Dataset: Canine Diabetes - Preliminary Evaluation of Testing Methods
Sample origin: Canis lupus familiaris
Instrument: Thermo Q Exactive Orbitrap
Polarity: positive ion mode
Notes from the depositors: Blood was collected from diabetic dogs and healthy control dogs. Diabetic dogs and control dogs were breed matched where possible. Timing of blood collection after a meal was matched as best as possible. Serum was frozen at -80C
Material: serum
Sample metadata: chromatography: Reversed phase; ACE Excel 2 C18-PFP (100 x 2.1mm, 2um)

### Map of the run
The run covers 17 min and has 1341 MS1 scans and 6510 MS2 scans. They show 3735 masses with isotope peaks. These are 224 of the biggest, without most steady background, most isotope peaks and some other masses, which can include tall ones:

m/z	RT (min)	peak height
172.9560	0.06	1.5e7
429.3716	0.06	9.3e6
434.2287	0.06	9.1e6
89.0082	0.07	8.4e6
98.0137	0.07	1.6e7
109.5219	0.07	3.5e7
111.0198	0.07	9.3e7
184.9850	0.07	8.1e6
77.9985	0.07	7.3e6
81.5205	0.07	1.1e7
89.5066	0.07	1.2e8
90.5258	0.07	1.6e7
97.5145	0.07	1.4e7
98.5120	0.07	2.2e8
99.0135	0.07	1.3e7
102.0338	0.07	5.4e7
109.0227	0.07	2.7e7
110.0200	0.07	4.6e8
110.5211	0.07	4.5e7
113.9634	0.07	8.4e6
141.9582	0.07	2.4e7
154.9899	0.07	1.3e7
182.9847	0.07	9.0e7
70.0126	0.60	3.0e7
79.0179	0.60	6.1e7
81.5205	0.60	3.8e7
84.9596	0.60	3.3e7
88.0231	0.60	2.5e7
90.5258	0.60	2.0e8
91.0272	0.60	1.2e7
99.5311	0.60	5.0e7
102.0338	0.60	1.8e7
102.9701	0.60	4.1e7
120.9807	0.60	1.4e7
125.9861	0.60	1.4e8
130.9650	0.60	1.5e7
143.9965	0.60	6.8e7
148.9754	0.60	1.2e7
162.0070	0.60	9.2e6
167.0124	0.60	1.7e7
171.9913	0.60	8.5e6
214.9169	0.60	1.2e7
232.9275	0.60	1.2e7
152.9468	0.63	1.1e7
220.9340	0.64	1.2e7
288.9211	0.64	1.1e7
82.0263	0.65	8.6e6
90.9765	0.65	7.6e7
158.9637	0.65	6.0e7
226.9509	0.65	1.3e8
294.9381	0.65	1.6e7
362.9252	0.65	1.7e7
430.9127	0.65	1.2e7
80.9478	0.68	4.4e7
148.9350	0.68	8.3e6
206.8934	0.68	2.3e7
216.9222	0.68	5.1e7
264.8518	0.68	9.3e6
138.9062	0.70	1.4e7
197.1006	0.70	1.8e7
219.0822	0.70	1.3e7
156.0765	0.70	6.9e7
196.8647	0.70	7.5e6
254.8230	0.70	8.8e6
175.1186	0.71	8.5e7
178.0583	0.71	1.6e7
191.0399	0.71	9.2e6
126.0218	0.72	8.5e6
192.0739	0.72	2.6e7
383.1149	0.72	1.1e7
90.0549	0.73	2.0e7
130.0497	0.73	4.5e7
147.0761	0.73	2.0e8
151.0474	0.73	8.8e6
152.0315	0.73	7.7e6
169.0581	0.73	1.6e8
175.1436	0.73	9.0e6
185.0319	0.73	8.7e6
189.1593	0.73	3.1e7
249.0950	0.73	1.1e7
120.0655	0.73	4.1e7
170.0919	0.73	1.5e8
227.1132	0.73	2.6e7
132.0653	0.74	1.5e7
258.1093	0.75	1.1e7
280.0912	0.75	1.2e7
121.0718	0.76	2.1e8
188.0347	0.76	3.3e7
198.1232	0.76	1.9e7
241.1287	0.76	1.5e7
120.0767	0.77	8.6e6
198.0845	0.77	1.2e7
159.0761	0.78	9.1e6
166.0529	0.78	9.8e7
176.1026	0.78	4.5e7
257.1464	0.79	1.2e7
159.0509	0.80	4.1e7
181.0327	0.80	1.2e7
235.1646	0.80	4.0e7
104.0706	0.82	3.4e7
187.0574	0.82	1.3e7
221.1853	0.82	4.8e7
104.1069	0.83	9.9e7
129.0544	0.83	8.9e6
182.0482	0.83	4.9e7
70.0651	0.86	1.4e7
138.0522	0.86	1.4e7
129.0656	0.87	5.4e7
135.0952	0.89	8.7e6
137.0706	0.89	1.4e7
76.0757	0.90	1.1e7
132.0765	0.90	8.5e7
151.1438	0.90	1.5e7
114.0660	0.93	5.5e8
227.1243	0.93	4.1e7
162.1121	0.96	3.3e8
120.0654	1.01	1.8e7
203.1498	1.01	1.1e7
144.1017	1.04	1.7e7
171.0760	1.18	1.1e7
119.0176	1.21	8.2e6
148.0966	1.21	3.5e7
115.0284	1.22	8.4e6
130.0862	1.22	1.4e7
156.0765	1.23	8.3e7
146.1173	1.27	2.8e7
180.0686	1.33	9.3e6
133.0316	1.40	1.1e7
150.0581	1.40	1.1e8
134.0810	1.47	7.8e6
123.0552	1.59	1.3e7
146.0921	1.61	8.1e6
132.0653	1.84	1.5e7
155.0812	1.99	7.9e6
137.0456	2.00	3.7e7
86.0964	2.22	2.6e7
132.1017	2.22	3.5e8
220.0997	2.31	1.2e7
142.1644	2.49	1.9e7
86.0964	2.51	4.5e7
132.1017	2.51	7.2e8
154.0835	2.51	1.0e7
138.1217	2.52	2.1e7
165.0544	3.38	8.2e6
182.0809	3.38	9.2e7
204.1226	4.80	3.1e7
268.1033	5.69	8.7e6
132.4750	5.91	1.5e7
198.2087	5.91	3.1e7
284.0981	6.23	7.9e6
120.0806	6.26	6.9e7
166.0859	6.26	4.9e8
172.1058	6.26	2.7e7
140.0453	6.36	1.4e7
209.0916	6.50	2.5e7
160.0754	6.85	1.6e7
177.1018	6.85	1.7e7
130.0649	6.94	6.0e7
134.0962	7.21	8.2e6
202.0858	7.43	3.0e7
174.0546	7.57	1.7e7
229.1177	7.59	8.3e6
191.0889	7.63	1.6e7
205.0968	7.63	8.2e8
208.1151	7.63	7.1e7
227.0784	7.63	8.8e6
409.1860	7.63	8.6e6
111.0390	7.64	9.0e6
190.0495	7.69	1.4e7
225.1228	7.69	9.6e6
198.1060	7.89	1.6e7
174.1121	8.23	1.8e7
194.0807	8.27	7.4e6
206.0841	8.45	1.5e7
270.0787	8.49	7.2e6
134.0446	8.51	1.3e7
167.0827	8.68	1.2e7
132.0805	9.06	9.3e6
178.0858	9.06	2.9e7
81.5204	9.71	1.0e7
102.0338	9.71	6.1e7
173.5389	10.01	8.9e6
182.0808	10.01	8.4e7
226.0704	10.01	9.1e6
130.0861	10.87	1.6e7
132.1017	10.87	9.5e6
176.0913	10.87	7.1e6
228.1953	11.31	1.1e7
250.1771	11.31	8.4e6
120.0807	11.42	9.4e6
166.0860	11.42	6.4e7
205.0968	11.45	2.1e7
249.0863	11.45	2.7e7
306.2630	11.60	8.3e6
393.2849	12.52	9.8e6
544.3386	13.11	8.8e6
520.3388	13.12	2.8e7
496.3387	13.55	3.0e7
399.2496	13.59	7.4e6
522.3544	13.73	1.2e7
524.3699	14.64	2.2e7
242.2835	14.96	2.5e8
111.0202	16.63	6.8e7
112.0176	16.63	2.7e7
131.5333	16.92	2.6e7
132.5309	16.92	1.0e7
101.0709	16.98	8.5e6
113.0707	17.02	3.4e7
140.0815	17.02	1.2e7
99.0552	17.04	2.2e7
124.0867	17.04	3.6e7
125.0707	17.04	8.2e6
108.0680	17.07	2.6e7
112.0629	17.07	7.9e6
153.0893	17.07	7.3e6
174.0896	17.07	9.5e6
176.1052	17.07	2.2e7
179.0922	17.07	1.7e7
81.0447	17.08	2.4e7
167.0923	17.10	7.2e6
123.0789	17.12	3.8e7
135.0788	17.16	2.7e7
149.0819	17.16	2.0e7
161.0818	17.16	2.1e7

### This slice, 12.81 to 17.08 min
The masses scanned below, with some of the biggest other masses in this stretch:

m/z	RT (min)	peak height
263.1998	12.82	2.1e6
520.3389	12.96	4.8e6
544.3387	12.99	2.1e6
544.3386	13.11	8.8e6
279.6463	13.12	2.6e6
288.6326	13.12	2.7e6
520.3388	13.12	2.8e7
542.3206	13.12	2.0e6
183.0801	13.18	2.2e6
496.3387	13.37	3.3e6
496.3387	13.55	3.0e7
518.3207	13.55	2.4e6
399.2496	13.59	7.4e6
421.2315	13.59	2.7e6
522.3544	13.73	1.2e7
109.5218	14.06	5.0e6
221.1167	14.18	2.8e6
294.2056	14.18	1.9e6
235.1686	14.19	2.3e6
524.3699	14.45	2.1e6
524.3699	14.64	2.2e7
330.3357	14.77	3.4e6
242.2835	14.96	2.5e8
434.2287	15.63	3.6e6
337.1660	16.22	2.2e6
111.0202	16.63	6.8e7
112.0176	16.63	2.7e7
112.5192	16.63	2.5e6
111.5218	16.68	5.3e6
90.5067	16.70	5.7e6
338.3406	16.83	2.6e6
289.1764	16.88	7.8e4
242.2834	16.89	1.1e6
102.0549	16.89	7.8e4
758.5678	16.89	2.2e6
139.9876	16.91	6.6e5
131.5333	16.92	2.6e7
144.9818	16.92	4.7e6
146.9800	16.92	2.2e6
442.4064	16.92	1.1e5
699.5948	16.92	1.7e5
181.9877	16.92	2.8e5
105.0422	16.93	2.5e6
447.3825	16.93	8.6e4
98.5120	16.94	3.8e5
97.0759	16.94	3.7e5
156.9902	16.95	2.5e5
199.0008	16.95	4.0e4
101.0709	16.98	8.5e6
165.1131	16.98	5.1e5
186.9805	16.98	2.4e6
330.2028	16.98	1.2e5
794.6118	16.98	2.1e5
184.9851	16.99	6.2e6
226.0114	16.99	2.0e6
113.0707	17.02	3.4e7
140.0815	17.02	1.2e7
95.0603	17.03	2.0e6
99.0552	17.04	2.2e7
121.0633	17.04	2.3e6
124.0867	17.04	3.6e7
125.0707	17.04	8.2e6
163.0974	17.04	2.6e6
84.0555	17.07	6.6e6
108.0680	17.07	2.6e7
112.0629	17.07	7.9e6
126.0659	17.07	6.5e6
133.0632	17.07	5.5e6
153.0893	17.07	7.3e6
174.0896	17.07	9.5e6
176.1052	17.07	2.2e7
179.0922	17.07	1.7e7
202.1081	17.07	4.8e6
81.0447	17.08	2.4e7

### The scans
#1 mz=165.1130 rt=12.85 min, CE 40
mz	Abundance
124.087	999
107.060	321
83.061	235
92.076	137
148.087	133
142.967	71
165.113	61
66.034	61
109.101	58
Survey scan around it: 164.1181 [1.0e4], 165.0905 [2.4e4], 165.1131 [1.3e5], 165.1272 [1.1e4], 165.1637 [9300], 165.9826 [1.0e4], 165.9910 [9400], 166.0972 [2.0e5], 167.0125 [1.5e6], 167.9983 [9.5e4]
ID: Ion formula C8H13N4+; adduct and structure open. Confidence 1.00.
Peak formulas, by exact mass:
m/z 66.034 C4H4N+ (loss of C4H9N3)
m/z 83.061 C4H7N2+ (loss of C4H6N2)
m/z 107.060 C6H7N2+ (loss of C2H6N2)
m/z 124.087 C6H10N3+ (loss of C2H3N)
m/z 148.087 C8H10N3+ (loss of NH3)
m/z 165.113 C8H13N4+ precursor

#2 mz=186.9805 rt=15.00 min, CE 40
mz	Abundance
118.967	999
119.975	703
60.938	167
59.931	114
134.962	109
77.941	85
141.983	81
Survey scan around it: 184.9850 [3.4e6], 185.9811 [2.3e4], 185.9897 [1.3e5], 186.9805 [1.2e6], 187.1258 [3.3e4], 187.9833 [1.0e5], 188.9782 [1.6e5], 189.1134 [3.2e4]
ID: Reads as inorganic or metal-containing ion. Confidence 0.80.

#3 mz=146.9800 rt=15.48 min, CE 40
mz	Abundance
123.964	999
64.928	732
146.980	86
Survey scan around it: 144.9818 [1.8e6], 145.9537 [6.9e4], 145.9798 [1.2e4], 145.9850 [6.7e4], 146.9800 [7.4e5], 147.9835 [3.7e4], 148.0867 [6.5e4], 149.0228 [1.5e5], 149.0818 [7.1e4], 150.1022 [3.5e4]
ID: Reads as inorganic or metal-containing ion. Confidence 0.80.

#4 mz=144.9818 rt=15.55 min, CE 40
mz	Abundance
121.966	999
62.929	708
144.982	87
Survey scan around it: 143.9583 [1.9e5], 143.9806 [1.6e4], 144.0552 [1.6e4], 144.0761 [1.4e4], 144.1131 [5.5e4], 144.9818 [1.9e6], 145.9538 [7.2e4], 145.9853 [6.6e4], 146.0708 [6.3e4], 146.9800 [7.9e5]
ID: Reads as inorganic or metal-containing ion. Confidence 0.80.

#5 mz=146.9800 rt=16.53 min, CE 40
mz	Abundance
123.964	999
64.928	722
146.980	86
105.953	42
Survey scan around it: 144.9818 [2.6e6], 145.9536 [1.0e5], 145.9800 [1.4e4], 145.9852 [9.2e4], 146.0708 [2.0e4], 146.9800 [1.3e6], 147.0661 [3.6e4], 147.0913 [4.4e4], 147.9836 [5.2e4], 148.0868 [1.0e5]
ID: Reads as inorganic or metal-containing ion. Confidence 0.80.

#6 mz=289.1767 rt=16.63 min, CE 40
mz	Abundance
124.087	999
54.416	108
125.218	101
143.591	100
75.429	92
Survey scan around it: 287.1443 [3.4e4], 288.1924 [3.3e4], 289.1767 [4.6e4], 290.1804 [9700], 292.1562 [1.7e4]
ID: C14H21N6O+; most likely C14H20N6O as [M+H]+. No structure assigned. A better scan would help confirm this. Confidence 0.82.
Peak formulas, by exact mass:
m/z 124.087 C6H10N3+

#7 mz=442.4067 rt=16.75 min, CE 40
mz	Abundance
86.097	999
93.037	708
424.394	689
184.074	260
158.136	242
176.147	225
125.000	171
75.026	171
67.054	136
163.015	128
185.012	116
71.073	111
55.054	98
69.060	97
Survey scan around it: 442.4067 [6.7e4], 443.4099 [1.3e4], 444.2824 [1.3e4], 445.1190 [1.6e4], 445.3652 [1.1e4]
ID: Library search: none. Formula: undetermined.

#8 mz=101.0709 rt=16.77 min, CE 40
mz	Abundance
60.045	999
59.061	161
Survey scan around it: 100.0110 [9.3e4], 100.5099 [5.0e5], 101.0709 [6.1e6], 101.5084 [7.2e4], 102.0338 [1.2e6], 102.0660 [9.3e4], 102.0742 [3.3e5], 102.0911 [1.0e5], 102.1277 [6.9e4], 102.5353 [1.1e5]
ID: Ion formula C4H9N2O+; adduct and structure open. Confidence 1.00.
Peak formulas, by exact mass:
m/z 59.061 C2H7N2+ (loss of C2H2O)
m/z 60.045 C2H6NO+ (loss of C2H3N)

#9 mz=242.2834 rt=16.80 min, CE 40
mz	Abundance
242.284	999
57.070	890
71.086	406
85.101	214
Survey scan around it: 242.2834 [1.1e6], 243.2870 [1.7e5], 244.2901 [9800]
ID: Ion formula C16H36N+; adduct and structure open. Confidence 1.00. Class: Organonitrogen compounds.
Peak formulas, by exact mass:
m/z 57.070 C4H9+
m/z 71.086 C5H11+
m/z 85.101 C6H13+
m/z 242.284 C16H36N+ precursor

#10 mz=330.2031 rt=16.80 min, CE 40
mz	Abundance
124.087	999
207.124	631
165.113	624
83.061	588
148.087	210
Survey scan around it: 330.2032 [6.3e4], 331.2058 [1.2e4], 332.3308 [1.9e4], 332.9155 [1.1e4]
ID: Ion formula C16H24N7O+; adduct and structure open. This ion alone may not settle the call. Confidence 0.92.
Peak formulas, by exact mass:
m/z 83.061 C4H7N2+
m/z 124.087 C6H10N3+
m/z 148.087 C8H10N3+
m/z 165.113 C8H13N4+
m/z 207.124 C10H15N4O+

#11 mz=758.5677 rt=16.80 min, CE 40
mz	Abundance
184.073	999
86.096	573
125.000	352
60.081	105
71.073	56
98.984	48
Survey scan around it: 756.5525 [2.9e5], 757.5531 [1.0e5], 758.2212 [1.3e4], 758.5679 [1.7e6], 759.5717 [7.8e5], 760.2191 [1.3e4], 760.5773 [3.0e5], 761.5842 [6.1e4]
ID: Fragments are those of a phosphatidylcholine. Mass fits PC 34:2, C42H80NO8P, as [M+H]+. Only the total of carbons and double bonds is known.
Peak formulas, by exact mass:
m/z 60.081 C3H10N+
m/z 86.096 C5H12N+
m/z 98.984 H4O4P+
m/z 125.000 C2H6O4P+
m/z 184.073 C5H15NO4P+

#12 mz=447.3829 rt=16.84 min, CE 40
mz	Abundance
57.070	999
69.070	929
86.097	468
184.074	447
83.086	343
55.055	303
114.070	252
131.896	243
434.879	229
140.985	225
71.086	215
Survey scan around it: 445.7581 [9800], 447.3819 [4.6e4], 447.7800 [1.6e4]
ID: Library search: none. Formula: undetermined.

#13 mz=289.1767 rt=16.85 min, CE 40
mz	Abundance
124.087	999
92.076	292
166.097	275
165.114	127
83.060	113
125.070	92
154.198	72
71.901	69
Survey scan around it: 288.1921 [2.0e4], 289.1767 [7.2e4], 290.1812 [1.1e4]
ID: C14H21N6O+; most likely C14H20N6O as [M+H]+. No structure assigned. Confidence 0.91.
Peak formulas, by exact mass:
m/z 83.060 C4H7N2+
m/z 124.087 C6H10N3+
m/z 165.114 C8H13N4+
m/z 166.097 C8H12N3O+

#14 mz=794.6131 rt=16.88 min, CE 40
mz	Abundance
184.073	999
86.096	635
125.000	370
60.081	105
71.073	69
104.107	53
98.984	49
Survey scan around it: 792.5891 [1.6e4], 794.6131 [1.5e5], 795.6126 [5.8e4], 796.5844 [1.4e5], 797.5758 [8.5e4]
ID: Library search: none. Formula: undetermined.

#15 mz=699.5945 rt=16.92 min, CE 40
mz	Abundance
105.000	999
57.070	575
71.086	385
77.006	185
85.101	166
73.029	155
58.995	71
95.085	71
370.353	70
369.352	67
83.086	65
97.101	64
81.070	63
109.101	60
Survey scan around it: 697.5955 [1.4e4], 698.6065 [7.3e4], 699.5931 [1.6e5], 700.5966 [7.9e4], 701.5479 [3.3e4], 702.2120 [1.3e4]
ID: C42H83O5S+; most likely C42H82O5S as [M+H]+. No structure assigned. A better scan would help confirm this. Confidence 0.81.
Peak formulas, by exact mass:
m/z 57.070 C4H9+
m/z 58.995 C2H3S+
m/z 71.086 C5H11+
m/z 73.029 C3H5O2+
m/z 77.006 C2H5OS+
m/z 81.070 C6H9+
m/z 83.086 C6H11+
m/z 85.101 C6H13+
m/z 95.085 C7H11+
m/z 97.101 C7H13+
m/z 105.000 C3H5O2S+
m/z 109.101 C8H13+
m/z 369.352 C27H45+

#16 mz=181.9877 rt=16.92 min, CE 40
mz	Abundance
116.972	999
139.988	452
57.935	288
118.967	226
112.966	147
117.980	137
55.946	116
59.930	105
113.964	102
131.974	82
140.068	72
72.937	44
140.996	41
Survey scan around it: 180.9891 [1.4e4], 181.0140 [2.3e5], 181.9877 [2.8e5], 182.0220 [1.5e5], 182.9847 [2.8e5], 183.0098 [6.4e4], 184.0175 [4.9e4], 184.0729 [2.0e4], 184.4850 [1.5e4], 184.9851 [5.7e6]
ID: Reads as inorganic or metal-containing ion. Confidence 0.80.

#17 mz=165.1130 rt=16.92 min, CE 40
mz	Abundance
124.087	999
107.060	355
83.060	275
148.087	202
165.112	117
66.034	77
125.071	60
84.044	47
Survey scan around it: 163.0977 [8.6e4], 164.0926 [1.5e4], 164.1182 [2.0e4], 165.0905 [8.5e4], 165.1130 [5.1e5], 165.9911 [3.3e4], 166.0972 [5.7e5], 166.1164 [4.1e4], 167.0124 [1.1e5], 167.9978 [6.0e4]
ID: Ion formula C8H13N4+; adduct and structure open. Confidence 1.00.
Peak formulas, by exact mass:
m/z 66.034 C4H4N+ (loss of C4H9N3)
m/z 83.060 C4H7N2+ (loss of C4H6N2)
m/z 107.060 C6H7N2+ (loss of C2H6N2)
m/z 124.087 C6H10N3+ (loss of C2H3N)
m/z 148.087 C8H10N3+ (loss of NH3)
m/z 165.112 C8H13N4+ precursor

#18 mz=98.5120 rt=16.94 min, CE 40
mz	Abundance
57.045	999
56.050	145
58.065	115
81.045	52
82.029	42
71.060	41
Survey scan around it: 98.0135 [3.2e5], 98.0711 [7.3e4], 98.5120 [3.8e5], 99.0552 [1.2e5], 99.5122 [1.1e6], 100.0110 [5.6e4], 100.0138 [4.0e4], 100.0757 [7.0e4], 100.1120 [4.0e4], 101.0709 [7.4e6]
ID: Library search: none. Formula: undetermined. The spectrum may be mixed.

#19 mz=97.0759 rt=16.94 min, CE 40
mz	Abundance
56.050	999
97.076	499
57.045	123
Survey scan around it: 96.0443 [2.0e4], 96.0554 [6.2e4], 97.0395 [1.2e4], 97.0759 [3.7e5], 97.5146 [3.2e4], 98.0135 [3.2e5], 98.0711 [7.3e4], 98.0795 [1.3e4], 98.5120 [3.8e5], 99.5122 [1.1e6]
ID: Ion formula C5H9N2+; adduct and structure open. Confidence 1.00. Class: Azoles.
Peak formulas, by exact mass:
m/z 56.050 C3H6N+ (loss of C2H3N)
m/z 57.045 C2H5N2+ (loss of C3H4)
m/z 97.076 C5H9N2+ precursor

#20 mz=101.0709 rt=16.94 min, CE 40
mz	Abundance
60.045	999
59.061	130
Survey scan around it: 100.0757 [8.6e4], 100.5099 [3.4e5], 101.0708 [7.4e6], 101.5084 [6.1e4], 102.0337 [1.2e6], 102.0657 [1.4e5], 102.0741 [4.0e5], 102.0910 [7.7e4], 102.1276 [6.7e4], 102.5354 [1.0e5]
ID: Ion formula C4H9N2O+; adduct and structure open. Confidence 1.00.
Peak formulas, by exact mass:
m/z 59.061 C2H7N2+ (loss of C2H2O)
m/z 60.045 C2H6NO+ (loss of C2H3N)

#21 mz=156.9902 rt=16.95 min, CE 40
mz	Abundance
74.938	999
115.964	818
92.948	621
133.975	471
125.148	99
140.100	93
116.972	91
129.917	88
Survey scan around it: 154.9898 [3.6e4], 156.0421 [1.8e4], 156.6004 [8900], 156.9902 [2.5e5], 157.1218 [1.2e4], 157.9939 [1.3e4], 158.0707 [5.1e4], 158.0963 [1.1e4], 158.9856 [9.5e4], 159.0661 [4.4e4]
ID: Reads as inorganic or metal-containing ion. Confidence 0.80.

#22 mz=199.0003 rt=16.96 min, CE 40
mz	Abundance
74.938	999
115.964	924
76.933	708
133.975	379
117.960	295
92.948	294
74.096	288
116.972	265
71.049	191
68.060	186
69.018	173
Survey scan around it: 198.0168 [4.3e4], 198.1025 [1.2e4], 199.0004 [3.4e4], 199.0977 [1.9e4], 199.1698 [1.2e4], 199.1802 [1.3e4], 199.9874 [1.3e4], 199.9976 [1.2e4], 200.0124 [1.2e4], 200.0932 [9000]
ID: Reads as inorganic or metal-containing ion. Confidence 0.65. The spectrum may be mixed.

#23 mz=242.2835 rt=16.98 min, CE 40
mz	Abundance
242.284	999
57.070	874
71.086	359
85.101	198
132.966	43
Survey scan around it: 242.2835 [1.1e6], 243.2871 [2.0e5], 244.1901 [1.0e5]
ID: Ion formula C16H36N+; adduct and structure open. Confidence 1.00.
Peak formulas, by exact mass:
m/z 57.070 C4H9+
m/z 71.086 C5H11+
m/z 85.101 C6H13+
m/z 242.284 C16H36N+ precursor

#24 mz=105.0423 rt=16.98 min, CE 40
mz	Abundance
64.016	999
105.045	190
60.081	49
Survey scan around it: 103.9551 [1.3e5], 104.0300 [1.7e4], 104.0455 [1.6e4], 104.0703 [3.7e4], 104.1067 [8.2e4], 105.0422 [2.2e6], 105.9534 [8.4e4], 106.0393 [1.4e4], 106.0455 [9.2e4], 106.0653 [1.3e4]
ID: Tentative composition C4H6N2Na+. This ion alone may not settle the call. Confidence 0.89.
Peak formulas, by exact mass:
m/z 64.016 C2H3NNa+ (loss of C2H3N)

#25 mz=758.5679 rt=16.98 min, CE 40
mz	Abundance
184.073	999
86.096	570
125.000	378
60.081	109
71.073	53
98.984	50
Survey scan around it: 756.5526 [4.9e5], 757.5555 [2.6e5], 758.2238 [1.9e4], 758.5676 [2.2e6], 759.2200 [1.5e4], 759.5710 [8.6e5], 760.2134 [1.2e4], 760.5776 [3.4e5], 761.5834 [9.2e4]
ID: Lipid: PC 34:2 (C42H80NO8P, [M+H]+).
Peak formulas, by exact mass:
m/z 60.081 C3H10N+
m/z 86.096 C5H12N+
m/z 98.984 H4O4P+
m/z 125.000 C2H6O4P+
m/z 184.073 C5H15NO4P+

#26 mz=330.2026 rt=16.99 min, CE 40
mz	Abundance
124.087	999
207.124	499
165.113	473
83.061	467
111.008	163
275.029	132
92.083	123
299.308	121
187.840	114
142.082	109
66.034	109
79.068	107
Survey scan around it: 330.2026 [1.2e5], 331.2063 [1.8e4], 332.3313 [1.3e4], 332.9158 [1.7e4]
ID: Tentative composition C16H24N7O+. This ion alone may not settle the call. Confidence 0.78.
Peak formulas, by exact mass:
m/z 66.034 C4H4N+
m/z 83.061 C4H7N2+
m/z 124.087 C6H10N3+
m/z 165.113 C8H13N4+
m/z 207.124 C10H15N4O+

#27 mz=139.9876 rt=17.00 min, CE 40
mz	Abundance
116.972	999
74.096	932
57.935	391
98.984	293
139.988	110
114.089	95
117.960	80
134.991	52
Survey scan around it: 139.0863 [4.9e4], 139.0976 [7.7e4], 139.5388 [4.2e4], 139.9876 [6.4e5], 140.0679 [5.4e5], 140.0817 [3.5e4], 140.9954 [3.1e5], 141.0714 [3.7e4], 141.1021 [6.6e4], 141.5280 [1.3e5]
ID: Reads as inorganic or metal-containing ion. A better scan would help confirm this. Confidence 0.78. The spectrum may be mixed.

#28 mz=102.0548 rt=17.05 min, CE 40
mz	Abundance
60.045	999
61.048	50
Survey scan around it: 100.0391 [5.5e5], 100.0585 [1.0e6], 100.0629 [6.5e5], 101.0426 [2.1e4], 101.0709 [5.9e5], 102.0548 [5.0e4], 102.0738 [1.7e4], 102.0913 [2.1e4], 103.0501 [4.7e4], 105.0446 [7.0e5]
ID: Ion formula C4H8NO2+; adduct and structure open. May be an in-source fragment. Confidence 1.00.
Peak formulas, by exact mass:
m/z 60.045 C2H6NO+ (loss of C2H2O)

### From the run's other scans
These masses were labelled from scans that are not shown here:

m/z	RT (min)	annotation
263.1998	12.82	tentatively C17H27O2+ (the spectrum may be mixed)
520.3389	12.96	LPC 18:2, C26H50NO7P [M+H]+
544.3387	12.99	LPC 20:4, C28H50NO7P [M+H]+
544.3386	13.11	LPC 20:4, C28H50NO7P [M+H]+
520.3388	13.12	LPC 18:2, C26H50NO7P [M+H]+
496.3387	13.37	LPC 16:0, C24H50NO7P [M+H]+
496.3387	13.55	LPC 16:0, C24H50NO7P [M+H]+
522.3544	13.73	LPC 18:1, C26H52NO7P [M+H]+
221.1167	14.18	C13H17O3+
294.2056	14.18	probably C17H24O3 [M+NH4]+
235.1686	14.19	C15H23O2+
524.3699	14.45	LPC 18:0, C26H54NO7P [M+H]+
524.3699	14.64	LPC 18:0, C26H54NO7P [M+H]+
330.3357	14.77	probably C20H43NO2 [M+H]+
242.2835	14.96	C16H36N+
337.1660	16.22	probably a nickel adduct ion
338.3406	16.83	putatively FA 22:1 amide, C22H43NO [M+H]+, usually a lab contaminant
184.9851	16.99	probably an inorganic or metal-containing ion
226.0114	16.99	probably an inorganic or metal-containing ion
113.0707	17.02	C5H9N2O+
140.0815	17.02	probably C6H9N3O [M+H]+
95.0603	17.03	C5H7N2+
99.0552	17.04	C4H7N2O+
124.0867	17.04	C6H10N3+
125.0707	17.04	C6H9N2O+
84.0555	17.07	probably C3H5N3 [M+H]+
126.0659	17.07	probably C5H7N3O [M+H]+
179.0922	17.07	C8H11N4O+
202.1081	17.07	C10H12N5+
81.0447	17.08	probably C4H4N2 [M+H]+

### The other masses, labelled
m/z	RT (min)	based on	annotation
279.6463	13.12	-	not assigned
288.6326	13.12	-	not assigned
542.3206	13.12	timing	probably [M+Na]+ of the molecule that gives 520.3388 (LPC 18:2)
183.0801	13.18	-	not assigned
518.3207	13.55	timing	probably [M+Na]+ of the molecule that gives 496.3387 (LPC 16:0)
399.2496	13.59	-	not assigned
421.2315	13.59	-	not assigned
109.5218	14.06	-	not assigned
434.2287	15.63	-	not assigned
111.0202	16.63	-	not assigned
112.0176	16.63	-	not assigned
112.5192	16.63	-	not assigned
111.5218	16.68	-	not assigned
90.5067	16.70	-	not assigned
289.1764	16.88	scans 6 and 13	probably C14H20N6O [M+H]+
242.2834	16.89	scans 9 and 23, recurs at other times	C16H36N+ (perhaps background, or a peak's tail)
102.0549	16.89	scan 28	C4H8NO2+
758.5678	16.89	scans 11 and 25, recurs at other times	PC 34:2, C42H80NO8P [M+H]+ (perhaps background, or a peak's tail)
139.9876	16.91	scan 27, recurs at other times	probably an inorganic or metal-containing ion (perhaps background, or a peak's tail)
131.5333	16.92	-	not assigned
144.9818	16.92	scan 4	probably an inorganic or metal-containing ion
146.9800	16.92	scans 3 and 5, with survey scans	probably an isotope peak of 144.9818
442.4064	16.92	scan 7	not assigned
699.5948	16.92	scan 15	probably C42H82O5S [M+H]+
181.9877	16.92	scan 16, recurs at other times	probably an inorganic or metal-containing ion (perhaps background, or a peak's tail)
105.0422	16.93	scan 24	tentatively C4H6N2Na+
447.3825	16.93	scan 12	not assigned
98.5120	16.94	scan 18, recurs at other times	not assigned (perhaps background, or a peak's tail)
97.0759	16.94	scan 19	C5H9N2+
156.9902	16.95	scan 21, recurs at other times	probably an inorganic or metal-containing ion (perhaps background, or a peak's tail)
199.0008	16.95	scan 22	probably an inorganic or metal-containing ion
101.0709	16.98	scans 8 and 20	C4H9N2O+
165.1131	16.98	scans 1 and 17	C8H13N4+
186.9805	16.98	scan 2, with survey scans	probably an isotope peak of 184.9851
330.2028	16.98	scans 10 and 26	probably C16H24N7O+
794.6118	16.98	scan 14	not assigned
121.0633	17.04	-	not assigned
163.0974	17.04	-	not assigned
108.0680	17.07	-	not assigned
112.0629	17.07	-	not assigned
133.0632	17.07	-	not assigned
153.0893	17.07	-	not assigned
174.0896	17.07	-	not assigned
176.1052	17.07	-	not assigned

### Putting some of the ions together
- At 13.12 min, 2 masses probably come from one molecule, LPC 18:2 (C26H50NO7P): 520.3388 [M+H]+ and 542.3206 [M+Na]+.
- At 13.55 min, 2 masses probably come from one molecule, LPC 16:0 (C24H50NO7P): 496.3387 [M+H]+ and 518.3207 [M+Na]+.